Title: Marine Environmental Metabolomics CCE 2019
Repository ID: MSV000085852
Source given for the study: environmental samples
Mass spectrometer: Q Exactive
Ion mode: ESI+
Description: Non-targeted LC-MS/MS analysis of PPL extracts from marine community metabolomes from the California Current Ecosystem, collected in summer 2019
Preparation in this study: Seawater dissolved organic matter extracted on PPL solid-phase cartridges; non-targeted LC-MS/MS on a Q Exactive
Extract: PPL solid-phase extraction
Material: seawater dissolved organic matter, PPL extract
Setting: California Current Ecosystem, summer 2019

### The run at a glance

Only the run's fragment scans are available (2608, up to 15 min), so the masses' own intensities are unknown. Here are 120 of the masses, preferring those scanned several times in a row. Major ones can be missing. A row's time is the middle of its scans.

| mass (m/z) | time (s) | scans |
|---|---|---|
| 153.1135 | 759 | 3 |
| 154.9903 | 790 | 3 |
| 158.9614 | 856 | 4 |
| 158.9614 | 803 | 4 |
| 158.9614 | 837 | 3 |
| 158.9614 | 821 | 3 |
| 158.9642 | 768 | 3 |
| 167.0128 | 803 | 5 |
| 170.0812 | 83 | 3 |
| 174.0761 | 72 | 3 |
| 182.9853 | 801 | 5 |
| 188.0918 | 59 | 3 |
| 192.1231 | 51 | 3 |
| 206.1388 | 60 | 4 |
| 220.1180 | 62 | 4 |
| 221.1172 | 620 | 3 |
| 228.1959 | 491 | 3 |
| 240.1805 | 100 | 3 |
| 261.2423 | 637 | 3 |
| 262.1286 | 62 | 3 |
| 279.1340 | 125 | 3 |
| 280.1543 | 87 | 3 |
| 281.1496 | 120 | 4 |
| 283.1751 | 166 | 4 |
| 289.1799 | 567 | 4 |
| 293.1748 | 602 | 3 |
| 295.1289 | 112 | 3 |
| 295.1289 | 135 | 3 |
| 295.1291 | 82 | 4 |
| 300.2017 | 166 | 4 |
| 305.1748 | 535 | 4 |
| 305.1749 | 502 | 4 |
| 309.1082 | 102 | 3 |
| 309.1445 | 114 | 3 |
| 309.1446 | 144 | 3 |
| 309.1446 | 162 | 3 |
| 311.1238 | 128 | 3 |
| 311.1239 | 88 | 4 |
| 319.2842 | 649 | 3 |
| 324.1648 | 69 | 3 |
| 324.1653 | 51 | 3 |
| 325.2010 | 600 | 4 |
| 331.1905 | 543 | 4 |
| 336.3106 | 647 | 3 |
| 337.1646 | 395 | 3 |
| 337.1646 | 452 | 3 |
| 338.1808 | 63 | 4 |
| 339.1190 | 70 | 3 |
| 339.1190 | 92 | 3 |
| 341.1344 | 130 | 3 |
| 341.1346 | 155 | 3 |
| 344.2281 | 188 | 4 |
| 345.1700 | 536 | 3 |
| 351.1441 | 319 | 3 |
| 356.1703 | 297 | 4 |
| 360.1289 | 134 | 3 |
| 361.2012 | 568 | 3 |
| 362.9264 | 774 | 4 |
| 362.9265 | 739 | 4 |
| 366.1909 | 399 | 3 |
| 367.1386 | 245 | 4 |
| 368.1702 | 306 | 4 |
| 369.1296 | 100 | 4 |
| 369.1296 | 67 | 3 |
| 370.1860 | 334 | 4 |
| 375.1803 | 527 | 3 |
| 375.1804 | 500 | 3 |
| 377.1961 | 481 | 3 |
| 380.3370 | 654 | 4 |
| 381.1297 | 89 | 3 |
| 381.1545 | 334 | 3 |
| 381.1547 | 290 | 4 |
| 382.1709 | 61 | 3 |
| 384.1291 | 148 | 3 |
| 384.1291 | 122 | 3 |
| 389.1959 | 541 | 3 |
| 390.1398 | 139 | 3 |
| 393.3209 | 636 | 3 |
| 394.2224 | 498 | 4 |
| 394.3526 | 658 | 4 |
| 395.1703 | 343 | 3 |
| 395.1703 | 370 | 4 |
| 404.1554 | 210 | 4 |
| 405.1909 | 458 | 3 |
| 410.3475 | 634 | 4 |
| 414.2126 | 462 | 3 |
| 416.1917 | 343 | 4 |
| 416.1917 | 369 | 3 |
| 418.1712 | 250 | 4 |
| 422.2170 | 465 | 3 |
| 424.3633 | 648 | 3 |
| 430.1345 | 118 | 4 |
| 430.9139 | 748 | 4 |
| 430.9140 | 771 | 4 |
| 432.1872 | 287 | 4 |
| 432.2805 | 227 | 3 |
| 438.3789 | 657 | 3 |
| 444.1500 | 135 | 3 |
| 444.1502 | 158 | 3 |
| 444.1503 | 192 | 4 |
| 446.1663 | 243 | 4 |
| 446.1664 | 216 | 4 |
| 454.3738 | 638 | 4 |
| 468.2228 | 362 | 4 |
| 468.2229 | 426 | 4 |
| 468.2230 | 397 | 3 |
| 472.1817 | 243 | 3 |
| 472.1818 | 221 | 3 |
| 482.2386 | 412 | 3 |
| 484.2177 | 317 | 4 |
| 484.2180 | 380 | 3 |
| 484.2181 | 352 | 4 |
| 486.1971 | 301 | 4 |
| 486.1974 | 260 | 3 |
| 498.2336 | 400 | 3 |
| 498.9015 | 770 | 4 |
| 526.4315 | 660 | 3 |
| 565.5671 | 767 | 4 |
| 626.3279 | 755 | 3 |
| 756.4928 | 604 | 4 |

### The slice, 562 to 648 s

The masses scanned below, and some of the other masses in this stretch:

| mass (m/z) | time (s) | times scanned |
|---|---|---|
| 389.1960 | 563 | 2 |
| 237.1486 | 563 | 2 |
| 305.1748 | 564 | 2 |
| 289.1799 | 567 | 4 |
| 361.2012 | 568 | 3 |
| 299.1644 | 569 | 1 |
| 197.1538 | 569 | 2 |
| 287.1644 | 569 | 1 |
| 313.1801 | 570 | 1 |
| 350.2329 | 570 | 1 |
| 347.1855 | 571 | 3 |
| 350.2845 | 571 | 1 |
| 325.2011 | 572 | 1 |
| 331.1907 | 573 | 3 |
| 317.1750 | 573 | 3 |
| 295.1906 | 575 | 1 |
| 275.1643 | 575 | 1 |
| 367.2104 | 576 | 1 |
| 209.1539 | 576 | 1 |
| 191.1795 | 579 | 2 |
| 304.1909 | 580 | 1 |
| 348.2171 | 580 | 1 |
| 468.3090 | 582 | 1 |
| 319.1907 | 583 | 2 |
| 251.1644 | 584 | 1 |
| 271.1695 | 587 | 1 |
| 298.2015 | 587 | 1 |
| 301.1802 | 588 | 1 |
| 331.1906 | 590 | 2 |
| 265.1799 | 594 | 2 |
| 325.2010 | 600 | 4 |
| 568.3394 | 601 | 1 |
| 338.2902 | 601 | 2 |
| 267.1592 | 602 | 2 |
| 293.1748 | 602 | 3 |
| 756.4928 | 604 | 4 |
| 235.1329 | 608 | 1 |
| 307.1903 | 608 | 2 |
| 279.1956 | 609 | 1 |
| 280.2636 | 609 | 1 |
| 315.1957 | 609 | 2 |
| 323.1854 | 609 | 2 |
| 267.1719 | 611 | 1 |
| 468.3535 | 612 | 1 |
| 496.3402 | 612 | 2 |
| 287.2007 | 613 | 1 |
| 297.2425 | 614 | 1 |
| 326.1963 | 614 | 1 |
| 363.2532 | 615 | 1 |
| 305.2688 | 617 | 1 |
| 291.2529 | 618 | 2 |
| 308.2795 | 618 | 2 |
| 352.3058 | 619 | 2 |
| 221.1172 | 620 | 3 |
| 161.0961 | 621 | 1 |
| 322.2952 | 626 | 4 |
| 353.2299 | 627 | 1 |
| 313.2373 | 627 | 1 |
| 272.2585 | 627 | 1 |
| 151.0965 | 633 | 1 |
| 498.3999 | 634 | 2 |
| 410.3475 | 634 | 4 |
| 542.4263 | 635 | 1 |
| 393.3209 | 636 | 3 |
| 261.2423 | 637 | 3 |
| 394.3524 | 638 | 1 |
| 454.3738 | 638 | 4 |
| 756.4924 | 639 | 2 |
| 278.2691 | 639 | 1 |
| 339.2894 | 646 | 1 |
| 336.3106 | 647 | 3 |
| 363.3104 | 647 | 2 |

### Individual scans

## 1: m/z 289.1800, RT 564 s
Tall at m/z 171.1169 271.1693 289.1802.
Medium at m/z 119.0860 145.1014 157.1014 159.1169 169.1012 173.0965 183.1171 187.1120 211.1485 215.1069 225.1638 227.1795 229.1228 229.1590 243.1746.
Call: Composition C18H25O3+; not identified further.
Peaks: 289.1802 = precursor; 243.1746 = C17H23O+ (loss of CH2O2); 229.1590 = C16H21O+ (loss of C2H4O2); 229.1228 = C15H17O2+ (loss of C3H8O); 227.1795 = C17H23+ (loss of CH2O3); 225.1638 = C17H21+ (loss of CH2O2 + H2O); 215.1069 = C14H15O2+ (loss of C4H10O); 211.1485 = C16H19+ (loss of C2H6O3); 187.1120 = C13H15O+; 183.1171 = C14H15+; 173.0965 = C12H13O+; 171.1169 = C13H15+; 169.1012 = C13H13+; 159.1169 = C12H15+; 157.1014 = C12H13+; 145.1014 = C11H13+; 119.0860 = C9H11+

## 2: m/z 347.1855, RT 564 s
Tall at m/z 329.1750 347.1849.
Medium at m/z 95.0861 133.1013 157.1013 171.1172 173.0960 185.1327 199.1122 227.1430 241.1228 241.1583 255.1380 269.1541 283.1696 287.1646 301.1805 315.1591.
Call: Composition C20H27O5+; not identified further.
Peaks: 347.1849 = precursor; 301.1805 = C19H25O3+ (loss of CH2O2); 287.1646 = C18H23O3+ (loss of C2H4O2); 283.1696 = C19H23O2+ (loss of CH2O2 + H2O); 269.1541 = C18H21O2+ (loss of C2H6O3); 255.1380 = C17H19O2+ (loss of C3H8O3); 241.1228 = C16H17O2+; 227.1430 = C16H19O+; 199.1122 = C14H15O+; 185.1327 = C14H17+; 173.0960 = C12H13O+; 171.1172 = C13H15+; 157.1013 = C12H13+; 133.1013 = C10H13+; 95.0861 = C7H11+

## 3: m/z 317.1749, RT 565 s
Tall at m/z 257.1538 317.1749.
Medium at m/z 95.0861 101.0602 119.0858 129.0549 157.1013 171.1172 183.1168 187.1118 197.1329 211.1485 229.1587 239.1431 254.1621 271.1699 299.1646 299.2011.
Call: Likely formula C19H24O4 ([M+H]+, ion C19H25O4+).
Peaks: 317.1749 = precursor; 299.1646 = C19H23O3+ (loss of H2O); 271.1699 = C18H23O2+ (loss of CH2O2); 257.1538 = C17H21O2+ (loss of C2H4O2); 239.1431 = C17H19O+ (loss of C2H6O3); 229.1587 = C16H21O+ (loss of C3H4O3); 211.1485 = C16H19+; 197.1329 = C15H17+; 187.1118 = C13H15O+; 183.1168 = C14H15+; 171.1172 = C13H15+; 157.1013 = C12H13+; 129.0549 = C6H9O3+; 119.0858 = C9H11+; 101.0602 = C5H9O2+; 95.0861 = C7H11+

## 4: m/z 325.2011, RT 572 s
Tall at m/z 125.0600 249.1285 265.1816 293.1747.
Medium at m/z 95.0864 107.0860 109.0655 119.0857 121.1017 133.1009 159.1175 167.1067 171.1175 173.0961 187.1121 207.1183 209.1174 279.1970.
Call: Likely formula C18H28O5 ([M+H]+, ion C18H29O5+).
Peaks: 279.1970 = C17H27O3+ (loss of CH2O2); 265.1816 = C16H25O3+ (loss of C2H4O2); 209.1174 = C12H17O3+; 207.1183 = C16H15+; 173.0961 = C12H13O+; 171.1175 = C13H15+; 167.1067 = C10H15O2+; 159.1175 = C12H15+; 133.1009 = C10H13+; 125.0600 = C7H9O2+; 121.1017 = C9H13+; 119.0857 = C9H11+; 109.0655 = C7H9O+; 107.0860 = C8H11+; 95.0864 = C7H11+

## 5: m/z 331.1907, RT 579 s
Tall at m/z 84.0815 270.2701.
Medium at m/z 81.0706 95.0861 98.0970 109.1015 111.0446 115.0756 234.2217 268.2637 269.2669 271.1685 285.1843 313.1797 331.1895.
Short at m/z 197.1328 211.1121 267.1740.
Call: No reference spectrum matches. Formula: undetermined. Low-mass fragments fit 115.0756 C6H11O2+, 111.0446 C6H7O2+, 109.1015 C8H13+, 98.0970 C6H12N+, 95.0861 C7H11+, 84.0815 C5H10N+, 81.0706 C6H9+.

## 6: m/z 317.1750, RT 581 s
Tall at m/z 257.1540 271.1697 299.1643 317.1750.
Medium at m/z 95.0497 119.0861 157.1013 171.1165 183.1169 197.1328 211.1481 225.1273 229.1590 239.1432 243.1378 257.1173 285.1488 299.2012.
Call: Likely formula C19H24O4 ([M+H]+, ion C19H25O4+).
Peaks: 317.1750 = precursor; 285.1488 = C18H21O3+ (loss of CH4O); 271.1697 = C18H23O2+ (loss of CH2O2); 257.1540 = C17H21O2+ (loss of C2H4O2); 257.1173 = C16H17O3+ (loss of C3H8O); 239.1432 = C17H19O+ (loss of C2H6O3); 229.1590 = C16H21O+ (loss of C3H4O3); 225.1273 = C16H17O+ (loss of C3H8O3); 211.1481 = C16H19+; 197.1328 = C15H17+; 183.1169 = C14H15+; 171.1165 = C13H15+; 157.1013 = C12H13+; 119.0861 = C9H11+; 95.0497 = C6H7O+

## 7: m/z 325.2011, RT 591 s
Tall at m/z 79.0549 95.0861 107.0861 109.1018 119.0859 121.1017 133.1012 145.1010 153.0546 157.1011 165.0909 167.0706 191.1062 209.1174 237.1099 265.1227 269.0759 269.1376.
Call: Likely formula C18H28O5 ([M+H]+, ion C18H29O5+).
Peaks: 209.1174 = C12H17O3+; 167.0706 = C9H11O3+; 165.0909 = C10H13O2+; 157.1011 = C12H13+; 153.0546 = C8H9O3+; 145.1010 = C11H13+; 133.1012 = C10H13+; 121.1017 = C9H13+; 119.0859 = C9H11+; 109.1018 = C8H13+; 107.0861 = C8H11+; 95.0861 = C7H11+; 79.0549 = C6H7+

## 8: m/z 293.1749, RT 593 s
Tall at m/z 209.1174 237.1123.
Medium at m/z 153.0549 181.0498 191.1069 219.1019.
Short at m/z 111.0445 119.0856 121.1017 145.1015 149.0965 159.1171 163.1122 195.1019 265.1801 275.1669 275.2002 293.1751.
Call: Likely formula C17H24O4 ([M+H]+, ion C17H25O4+).
Peaks: 293.1751 = precursor; 265.1801 = C16H25O3+ (loss of CO); 237.1123 = C13H17O4+ (loss of C4H8); 219.1019 = C13H15O3+ (loss of C4H10O); 209.1174 = C12H17O3+ (loss of C5H8O); 195.1019 = C11H15O3+ (loss of C6H10O); 191.1069 = C12H15O2+; 181.0498 = C9H9O4+; 163.1122 = C11H15O+; 159.1171 = C12H15+; 153.0549 = C8H9O3+; 149.0965 = C10H13O+; 145.1015 = C11H13+; 121.1017 = C9H13+; 119.0856 = C9H11+; 111.0445 = C6H7O2+

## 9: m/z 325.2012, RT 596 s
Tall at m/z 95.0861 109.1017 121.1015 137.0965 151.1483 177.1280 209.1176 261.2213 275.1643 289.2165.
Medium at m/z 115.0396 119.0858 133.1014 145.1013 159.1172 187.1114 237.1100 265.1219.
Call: Composition C18H29O5+; not identified further. This scan alone may not settle the call.
Peaks: 275.1643 = C17H23O3+; 209.1176 = C12H17O3+; 177.1280 = C12H17O+; 159.1172 = C12H15+; 151.1483 = C11H19+; 145.1013 = C11H13+; 137.0965 = C9H13O+; 133.1014 = C10H13+; 121.1015 = C9H13+; 119.0858 = C9H11+; 115.0396 = C5H7O3+; 109.1017 = C8H13+; 95.0861 = C7H11+

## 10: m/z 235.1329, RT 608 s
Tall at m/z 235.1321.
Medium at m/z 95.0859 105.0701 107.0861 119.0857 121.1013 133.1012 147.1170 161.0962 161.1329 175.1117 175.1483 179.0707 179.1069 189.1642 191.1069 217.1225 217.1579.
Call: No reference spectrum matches. Formula: undetermined. Losses from the precursor: H2O to 217.1225, C4H8 to 179.0707, C2H4O2 to 175.1117, C2H2O3 to 161.1329. Low-mass fragments fit 161.1329 C12H17+, 147.1170 C11H15+, 121.1013 C9H13+, 119.0857 C9H11+, 107.0861 C8H11+, 105.0701 C8H9+, 95.0859 C7H11+.

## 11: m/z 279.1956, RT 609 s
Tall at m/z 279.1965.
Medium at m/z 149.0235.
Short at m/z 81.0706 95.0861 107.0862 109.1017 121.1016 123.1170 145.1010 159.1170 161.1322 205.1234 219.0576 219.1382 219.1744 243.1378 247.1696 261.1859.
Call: Composition C17H27O3+; not identified further.
Peaks: 279.1965 = precursor; 261.1859 = C17H25O2+ (loss of H2O); 247.1696 = C16H23O2+ (loss of CH4O); 219.1744 = C15H23O+ (loss of C2H4O2); 219.1382 = C14H19O2+ (loss of C3H8O); 205.1234 = C13H17O2+ (loss of C4H10O); 161.1322 = C12H17+; 159.1170 = C12H15+; 145.1010 = C11H13+; 123.1170 = C9H15+; 121.1016 = C9H13+; 109.1017 = C8H13+; 107.0862 = C8H11+; 95.0861 = C7H11+; 81.0706 = C6H9+

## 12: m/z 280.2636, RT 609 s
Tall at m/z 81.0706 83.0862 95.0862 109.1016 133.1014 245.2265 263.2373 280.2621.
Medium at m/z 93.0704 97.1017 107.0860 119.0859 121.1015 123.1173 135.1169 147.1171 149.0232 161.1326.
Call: Probably FA 18:2 amide, C18H33NO, as [M+H]+.
Peaks: 280.2621 = precursor; 263.2373 = C18H31O+ (loss of NH3); 245.2265 = C18H29+ (loss of H2O + NH3); 147.1171 = C11H15+; 135.1169 = C10H15+; 133.1014 = C10H13+; 123.1173 = C9H15+; 121.1015 = C9H13+; 119.0859 = C9H11+; 109.1016 = C8H13+; 107.0860 = C8H11+; 97.1017 = C7H13+; 95.0862 = C7H11+; 93.0704 = C7H9+; 83.0862 = C6H11+; 81.0706 = C6H9+

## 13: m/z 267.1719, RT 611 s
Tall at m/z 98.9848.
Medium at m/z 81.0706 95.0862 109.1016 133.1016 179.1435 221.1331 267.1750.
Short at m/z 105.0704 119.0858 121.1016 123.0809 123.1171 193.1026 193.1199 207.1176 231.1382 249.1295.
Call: Tentatively Tributyl phosphate, CCCCOP(=O)(OCCCC)OCCCC (C12H27O4P, [M+H]+). This scan alone may not settle the call.
Peaks: 267.1750 = precursor; 179.1435 = C12H19O+; 133.1016 = C10H13+; 123.1171 = C9H15+; 123.0809 = C8H11O+; 121.1016 = C9H13+; 119.0858 = C9H11+; 109.1016 = C8H13+; 105.0704 = C8H9+; 98.9848 = H4O4P+; 95.0862 = C7H11+; 81.0706 = C6H9+
Candidates for C12H27O4P [M+H]+, with the chance of each: Tributyl phosphate, CCCCOP(=O)(OCCCC)OCCCC: 52%; Triisobutyl phosphate, CC(C)COP(=O)(OCC(C)C)OCC(C)C: 4%; not listed: 44%

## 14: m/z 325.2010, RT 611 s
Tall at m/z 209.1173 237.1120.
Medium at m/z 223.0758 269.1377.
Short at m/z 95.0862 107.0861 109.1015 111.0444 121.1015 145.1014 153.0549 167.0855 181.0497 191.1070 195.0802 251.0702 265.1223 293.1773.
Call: Likely formula C18H28O5 ([M+H]+, ion C18H29O5+).

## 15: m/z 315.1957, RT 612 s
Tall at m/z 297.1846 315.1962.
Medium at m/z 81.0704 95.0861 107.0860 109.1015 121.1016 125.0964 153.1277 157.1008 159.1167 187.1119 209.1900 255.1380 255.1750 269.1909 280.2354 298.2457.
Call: Composition C20H27O3+; not identified further.
Peaks: 315.1962 = precursor; 269.1909 = C19H25O+ (loss of CH2O2); 255.1750 = C18H23O+ (loss of C2H4O2); 187.1119 = C13H15O+; 159.1167 = C12H15+; 153.1277 = C10H17O+; 125.0964 = C8H13O+; 121.1016 = C9H13+; 109.1015 = C8H13+; 107.0860 = C8H11+; 95.0861 = C7H11+; 81.0704 = C6H9+

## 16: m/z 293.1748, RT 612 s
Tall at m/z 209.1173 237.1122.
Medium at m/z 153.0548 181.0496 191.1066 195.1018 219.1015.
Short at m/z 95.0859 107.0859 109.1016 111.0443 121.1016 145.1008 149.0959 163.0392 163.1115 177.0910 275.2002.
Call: Likely formula C17H24O4 ([M+H]+, ion C17H25O4+).
Peaks: 237.1122 = C13H17O4+ (loss of C4H8); 219.1015 = C13H15O3+ (loss of C4H10O); 209.1173 = C12H17O3+ (loss of C5H8O); 195.1018 = C11H15O3+ (loss of C6H10O); 191.1066 = C12H15O2+; 181.0496 = C9H9O4+; 177.0910 = C11H13O2+; 163.1115 = C11H15O+; 163.0392 = C9H7O3+; 153.0548 = C8H9O3+; 149.0959 = C10H13O+; 145.1008 = C11H13+; 121.1016 = C9H13+; 111.0443 = C6H7O2+; 109.1016 = C8H13+; 107.0859 = C8H11+; 95.0859 = C7H11+

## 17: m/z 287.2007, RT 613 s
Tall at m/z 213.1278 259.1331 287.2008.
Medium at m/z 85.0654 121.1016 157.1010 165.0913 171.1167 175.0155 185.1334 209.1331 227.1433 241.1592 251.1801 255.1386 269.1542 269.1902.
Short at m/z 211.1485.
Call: Composition C19H27O2+; not identified further.
Peaks: 287.2008 = precursor; 269.1902 = C19H25O+ (loss of H2O); 251.1801 = C19H23+ (loss of 2 H2O); 241.1592 = C17H21O+ (loss of C2H6O); 227.1433 = C16H19O+ (loss of C3H8O); 213.1278 = C15H17O+ (loss of C4H10O); 211.1485 = C16H19+ (loss of C3H8O2); 209.1331 = C16H17+; 185.1334 = C14H17+; 171.1167 = C13H15+; 165.0913 = C10H13O2+; 157.1010 = C12H13+; 121.1016 = C9H13+; 85.0654 = C5H9O+

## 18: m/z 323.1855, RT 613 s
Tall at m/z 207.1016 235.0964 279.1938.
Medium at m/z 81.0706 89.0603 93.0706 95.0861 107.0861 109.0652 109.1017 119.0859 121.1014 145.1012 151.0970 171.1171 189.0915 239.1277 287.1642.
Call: Likely formula C18H26O5 ([M+H]+, ion C18H27O5+).
Peaks: 207.1016 = C12H15O3+; 189.0915 = C12H13O2+; 171.1171 = C13H15+; 151.0970 = C6H15O4+; 145.1012 = C11H13+; 121.1014 = C9H13+; 119.0859 = C9H11+; 109.1017 = C8H13+; 109.0652 = C7H9O+; 107.0861 = C8H11+; 95.0861 = C7H11+; 93.0706 = C7H9+; 81.0706 = C6H9+

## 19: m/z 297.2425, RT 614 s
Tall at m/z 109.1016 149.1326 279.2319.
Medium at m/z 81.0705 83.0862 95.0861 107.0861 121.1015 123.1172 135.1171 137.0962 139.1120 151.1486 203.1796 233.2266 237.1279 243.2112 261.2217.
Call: Composition C18H33O3+; not identified further.
Peaks: 261.2217 = C18H29O+ (loss of 2 H2O); 243.2112 = C18H27+ (loss of 3 H2O); 233.2266 = C17H29+ (loss of CH2O2 + H2O); 203.1796 = C15H23+; 151.1486 = C11H19+; 149.1326 = C11H17+; 139.1120 = C9H15O+; 137.0962 = C9H13O+; 135.1171 = C10H15+; 123.1172 = C9H15+; 121.1015 = C9H13+; 109.1016 = C8H13+; 107.0861 = C8H11+; 95.0861 = C7H11+; 83.0862 = C6H11+; 81.0705 = C6H9+

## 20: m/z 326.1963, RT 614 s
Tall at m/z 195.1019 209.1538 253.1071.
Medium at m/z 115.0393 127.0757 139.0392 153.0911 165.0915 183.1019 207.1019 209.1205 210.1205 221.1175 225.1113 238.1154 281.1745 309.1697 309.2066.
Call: Likely formula C17H24O5 ([M+NH4]+, ion C17H28NO5+).
Peaks: 253.1071 = C13H17O5+ (loss of C4H11N); 221.1175 = C13H17O3+; 209.1538 = C13H21O2+; 209.1205 = C15H15N+•; 207.1019 = C12H15O3+; 195.1019 = C11H15O3+; 183.1019 = C10H15O3+; 165.0915 = C10H13O2+; 153.0911 = C9H13O2+; 139.0392 = C7H7O3+; 127.0757 = C7H11O2+; 115.0393 = C5H7O3+

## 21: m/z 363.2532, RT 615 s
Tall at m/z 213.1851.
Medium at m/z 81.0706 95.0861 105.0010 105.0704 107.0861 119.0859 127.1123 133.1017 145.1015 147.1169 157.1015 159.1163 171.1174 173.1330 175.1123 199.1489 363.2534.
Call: Likely formula C22H34O4 ([M+H]+, ion C22H35O4+).
Peaks: 363.2534 = precursor; 213.1851 = C13H25O2+; 199.1489 = C15H19+; 175.1123 = C12H15O+; 173.1330 = C13H17+; 171.1174 = C13H15+; 157.1015 = C12H13+; 147.1169 = C11H15+; 145.1015 = C11H13+; 133.1017 = C10H13+; 127.1123 = C8H15O+; 119.0859 = C9H11+; 107.0861 = C8H11+; 105.0704 = C8H9+; 95.0861 = C7H11+; 81.0706 = C6H9+

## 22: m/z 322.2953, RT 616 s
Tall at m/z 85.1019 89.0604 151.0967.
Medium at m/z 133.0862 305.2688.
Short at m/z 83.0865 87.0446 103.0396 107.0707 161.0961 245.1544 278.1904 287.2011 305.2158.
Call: Tentatively 2-[2-(2-undecoxyethoxy)ethoxy]ethanol, CCCCCCCCCCCOCCOCCOCCO or a related isomer (C17H36O4, [M+NH4]+). Class: Organooxygen compounds.
Peaks: 151.0967 = C6H15O4+; 107.0707 = C4H11O3+; 103.0396 = C4H7O3+; 85.1019 = C6H13+

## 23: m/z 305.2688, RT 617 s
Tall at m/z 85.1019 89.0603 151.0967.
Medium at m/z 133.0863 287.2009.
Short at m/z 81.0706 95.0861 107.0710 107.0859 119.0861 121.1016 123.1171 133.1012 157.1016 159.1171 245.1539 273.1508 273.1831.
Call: Tentatively 2-[2-(2-undecoxyethoxy)ethoxy]ethanol, CCCCCCCCCCCOCCOCCOCCO or a related isomer (C17H36O4, [M+H]+). Class: Organooxygen compounds.
Peaks: 151.0967 = C6H15O4+; 133.1012 = C10H13+; 123.1171 = C9H15+; 121.1016 = C9H13+; 119.0861 = C9H11+; 107.0859 = C8H11+; 107.0710 = C4H11O3+; 95.0861 = C7H11+; 85.1019 = C6H13+; 81.0706 = C6H9+

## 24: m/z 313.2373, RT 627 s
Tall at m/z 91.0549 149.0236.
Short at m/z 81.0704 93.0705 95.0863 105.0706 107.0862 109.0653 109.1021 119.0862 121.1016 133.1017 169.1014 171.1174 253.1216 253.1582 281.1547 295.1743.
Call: Composition C18H33O4+; not identified further.
Peaks: 171.1174 = C13H15+; 169.1014 = C13H13+; 133.1017 = C10H13+; 121.1016 = C9H13+; 119.0862 = C9H11+; 109.1021 = C8H13+; 109.0653 = C7H9O+; 107.0862 = C8H11+; 105.0706 = C8H9+; 95.0863 = C7H11+; 93.0705 = C7H9+; 91.0549 = C7H7+; 81.0704 = C6H9+

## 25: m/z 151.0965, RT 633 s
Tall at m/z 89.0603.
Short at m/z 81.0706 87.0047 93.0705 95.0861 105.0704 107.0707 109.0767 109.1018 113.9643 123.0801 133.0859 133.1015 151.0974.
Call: Composition C6H15O4+; not identified further. Class: Organooxygen compounds. Possibly formed in the source.
Peaks: 151.0974 = precursor; 89.0603 = C4H9O2+ (loss of C2H6O2)

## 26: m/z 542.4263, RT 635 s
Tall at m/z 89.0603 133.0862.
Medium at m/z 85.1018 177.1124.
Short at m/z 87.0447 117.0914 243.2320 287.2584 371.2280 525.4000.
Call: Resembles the [M+NH4]+ spectrum of Polidocanol (CCCCCCCCCCCCOCCOCCOCCOCCOCCOCCOCCOCCOCCO, m/z 600.4681); the precursor differs by -C3H6O. So [M+NH4]+ of C27H56O9. The link is tentative.
Peaks: 371.2280 = C16H35O9+; 243.2320 = C15H31O2+; 177.1124 = C8H17O4+; 133.0862 = C6H13O3+; 117.0914 = C6H13O2+; 89.0603 = C4H9O2+; 87.0447 = C4H7O2+; 85.1018 = C6H13+

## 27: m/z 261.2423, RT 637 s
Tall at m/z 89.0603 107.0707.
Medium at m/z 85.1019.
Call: Likely 2-(2-undecoxyethoxy)ethanol, CCCCCCCCCCCOCCOCCO or a close isomer (C15H32O3, [M+H]+). Class: Organooxygen compounds.
Peaks: 107.0707 = C4H11O3+; 85.1019 = C6H13+

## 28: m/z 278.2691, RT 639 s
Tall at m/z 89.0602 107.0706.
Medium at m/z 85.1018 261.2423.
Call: Elutes with scan 27, and the two masses fit one molecule, C15H32O3, as [M+H]+ there and [M+NH4]+ here. So this ion is probably C15H36NO3+.
Peaks: 107.0706 = C4H11O3+; 85.1018 = C6H13+
Candidates for C15H32O3 [M+NH4]+, with the chance of each: 2-(2-undecoxyethoxy)ethanol, CCCCCCCCCCCOCCOCCO: 40%; 2-[2-(9-methyldecoxy)ethoxy]ethanol, CC(C)CCCCCCCCOCCOCCO: 5%; not listed: 55%

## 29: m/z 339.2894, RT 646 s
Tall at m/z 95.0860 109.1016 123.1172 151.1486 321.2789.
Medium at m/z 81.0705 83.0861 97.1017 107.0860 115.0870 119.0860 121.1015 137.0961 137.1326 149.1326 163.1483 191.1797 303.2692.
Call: Composition C21H39O3+; not identified further.
Peaks: 303.2692 = C21H35O+ (loss of 2 H2O); 191.1797 = C14H23+; 163.1483 = C12H19+; 151.1486 = C11H19+; 149.1326 = C11H17+; 137.1326 = C10H17+; 137.0961 = C9H13O+; 123.1172 = C9H15+; 121.1015 = C9H13+; 119.0860 = C9H11+; 109.1016 = C8H13+; 107.0860 = C8H11+; 97.1017 = C7H13+; 95.0860 = C7H11+; 83.0861 = C6H11+; 81.0705 = C6H9+

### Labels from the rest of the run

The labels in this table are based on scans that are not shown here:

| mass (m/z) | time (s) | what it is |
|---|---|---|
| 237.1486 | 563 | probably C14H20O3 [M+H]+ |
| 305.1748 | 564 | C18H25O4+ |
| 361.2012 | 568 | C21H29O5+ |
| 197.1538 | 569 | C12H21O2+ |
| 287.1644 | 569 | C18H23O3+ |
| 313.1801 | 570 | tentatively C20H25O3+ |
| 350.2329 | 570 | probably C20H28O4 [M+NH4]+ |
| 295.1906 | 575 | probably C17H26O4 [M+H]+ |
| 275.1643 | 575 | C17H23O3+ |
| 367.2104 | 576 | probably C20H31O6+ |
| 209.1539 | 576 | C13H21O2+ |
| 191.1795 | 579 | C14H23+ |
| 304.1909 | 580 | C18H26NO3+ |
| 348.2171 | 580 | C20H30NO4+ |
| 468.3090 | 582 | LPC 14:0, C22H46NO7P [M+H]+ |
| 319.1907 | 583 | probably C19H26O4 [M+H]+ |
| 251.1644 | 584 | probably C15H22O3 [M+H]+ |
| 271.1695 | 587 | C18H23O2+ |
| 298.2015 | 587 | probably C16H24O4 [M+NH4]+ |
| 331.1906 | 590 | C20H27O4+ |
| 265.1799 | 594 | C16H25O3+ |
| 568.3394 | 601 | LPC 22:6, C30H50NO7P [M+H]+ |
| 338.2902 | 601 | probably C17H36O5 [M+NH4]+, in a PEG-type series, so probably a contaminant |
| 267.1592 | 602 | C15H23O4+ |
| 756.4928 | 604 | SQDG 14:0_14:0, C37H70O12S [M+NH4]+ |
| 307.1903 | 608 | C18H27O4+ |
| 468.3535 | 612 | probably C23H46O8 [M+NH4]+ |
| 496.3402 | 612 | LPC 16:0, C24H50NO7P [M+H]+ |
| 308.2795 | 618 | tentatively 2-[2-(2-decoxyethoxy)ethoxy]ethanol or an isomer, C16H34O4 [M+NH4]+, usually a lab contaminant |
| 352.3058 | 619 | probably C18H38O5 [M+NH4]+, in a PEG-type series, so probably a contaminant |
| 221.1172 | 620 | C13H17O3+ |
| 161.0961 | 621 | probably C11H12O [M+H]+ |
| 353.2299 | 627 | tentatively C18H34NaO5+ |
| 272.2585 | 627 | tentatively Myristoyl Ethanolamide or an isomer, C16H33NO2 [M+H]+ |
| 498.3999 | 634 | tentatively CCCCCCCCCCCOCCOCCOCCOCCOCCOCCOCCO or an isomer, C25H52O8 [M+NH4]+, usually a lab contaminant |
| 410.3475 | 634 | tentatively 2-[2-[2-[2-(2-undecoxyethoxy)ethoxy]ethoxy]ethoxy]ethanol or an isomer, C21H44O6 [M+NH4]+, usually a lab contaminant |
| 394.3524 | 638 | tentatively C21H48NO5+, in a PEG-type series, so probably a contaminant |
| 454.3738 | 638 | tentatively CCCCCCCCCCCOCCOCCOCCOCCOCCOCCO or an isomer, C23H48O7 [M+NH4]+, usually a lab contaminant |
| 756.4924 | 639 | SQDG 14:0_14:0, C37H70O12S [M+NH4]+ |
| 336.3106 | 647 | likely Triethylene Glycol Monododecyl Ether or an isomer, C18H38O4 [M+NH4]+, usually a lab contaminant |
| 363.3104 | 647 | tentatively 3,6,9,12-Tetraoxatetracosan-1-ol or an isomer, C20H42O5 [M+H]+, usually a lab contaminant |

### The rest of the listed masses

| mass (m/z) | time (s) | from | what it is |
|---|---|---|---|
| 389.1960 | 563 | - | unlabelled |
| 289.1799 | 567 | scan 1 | C18H25O3+ |
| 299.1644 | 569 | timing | probably [M+H-H2O]+ of the molecule that gives 317.1750 (C19H24O4) |
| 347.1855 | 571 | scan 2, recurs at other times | C20H27O5+ (perhaps background, or a peak's tail) |
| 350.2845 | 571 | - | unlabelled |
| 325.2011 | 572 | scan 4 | probably C18H28O5 [M+H]+ |
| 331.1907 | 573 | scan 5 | unlabelled |
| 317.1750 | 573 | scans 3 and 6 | probably C19H24O4 [M+H]+ |
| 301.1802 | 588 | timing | probably [M+H-H2O]+ of the molecule that gives 319.1907 (C19H26O4) |
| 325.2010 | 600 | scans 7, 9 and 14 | probably C18H28O5 [M+H]+ |
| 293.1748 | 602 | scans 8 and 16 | probably C17H24O4 [M+H]+ |
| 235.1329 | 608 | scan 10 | unlabelled |
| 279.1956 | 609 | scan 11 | C17H27O3+ |
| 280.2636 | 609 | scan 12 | likely FA 18:2 amide, C18H33NO [M+H]+ |
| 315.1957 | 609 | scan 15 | C20H27O3+ |
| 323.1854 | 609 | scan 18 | probably C18H26O5 [M+H]+ |
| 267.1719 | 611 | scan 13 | tentatively Tributyl phosphate, C12H27O4P [M+H]+, usually a lab contaminant |
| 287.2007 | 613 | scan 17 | C19H27O2+ |
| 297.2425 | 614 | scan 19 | C18H33O3+ |
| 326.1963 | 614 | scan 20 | probably C17H24O5 [M+NH4]+ |
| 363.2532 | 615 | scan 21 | probably C22H34O4 [M+H]+ |
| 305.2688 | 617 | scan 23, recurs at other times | tentatively 2-[2-(2-undecoxyethoxy)ethoxy]ethanol or an isomer, C17H36O4 [M+H]+, usually a lab contaminant (perhaps background, or a peak's tail) |
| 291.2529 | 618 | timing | probably [M+H]+ of the molecule that gives 308.2795 (tentatively 2-[2-(2-decoxyethoxy)ethoxy]ethanol or an isomer), usually a lab contaminant |
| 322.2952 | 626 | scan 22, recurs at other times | tentatively 2-[2-(2-undecoxyethoxy)ethoxy]ethanol or an isomer, C17H36O4 [M+NH4]+, usually a lab contaminant (perhaps background, or a peak's tail) |
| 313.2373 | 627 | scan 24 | C18H33O4+ |
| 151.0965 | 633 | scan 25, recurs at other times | C6H15O4+ (perhaps background, or a peak's tail) |
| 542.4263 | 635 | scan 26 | probably C27H56O9 [M+NH4]+, in a PEG-type series, so probably a contaminant |
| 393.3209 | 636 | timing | probably [M+H]+ of the molecule that gives 410.3475 (C21H44O6), usually a lab contaminant |
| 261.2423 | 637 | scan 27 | likely 2-(2-undecoxyethoxy)ethanol or an isomer, C15H32O3 [M+H]+, usually a lab contaminant |
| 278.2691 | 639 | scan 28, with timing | probably [M+NH4]+ of the molecule that gives 261.2423 (likely 2-(2-undecoxyethoxy)ethanol or an isomer), usually a lab contaminant |
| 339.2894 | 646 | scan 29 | C21H39O3+ |

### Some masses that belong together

- At 573 s, 2 masses probably come from one molecule, C19H24O4: 317.1750 [M+H]+ and 299.1644 [M+H-H2O]+.
- At 583 s, 2 masses probably come from one molecule, C19H26O4: 319.1907 [M+H]+ and 301.1802 [M+H-H2O]+.
- At 618 s, 2 masses probably come from one molecule, tentatively 2-[2-(2-decoxyethoxy)ethoxy]ethanol or an isomer (C16H34O4), usually a lab contaminant: 308.2795 [M+NH4]+ and 291.2529 [M+H]+.
- At 634 s, 2 masses probably come from one molecule, tentatively 2-[2-[2-[2-(2-undecoxyethoxy)ethoxy]ethoxy]ethoxy]ethanol or an isomer (C21H44O6), usually a lab contaminant: 410.3475 [M+NH4]+ and 393.3209 [M+H]+.
- At 637 s, 2 masses probably come from one molecule, likely 2-(2-undecoxyethoxy)ethanol or an isomer (C15H32O3), usually a lab contaminant: 261.2423 [M+H]+ and 278.2691 [M+NH4]+.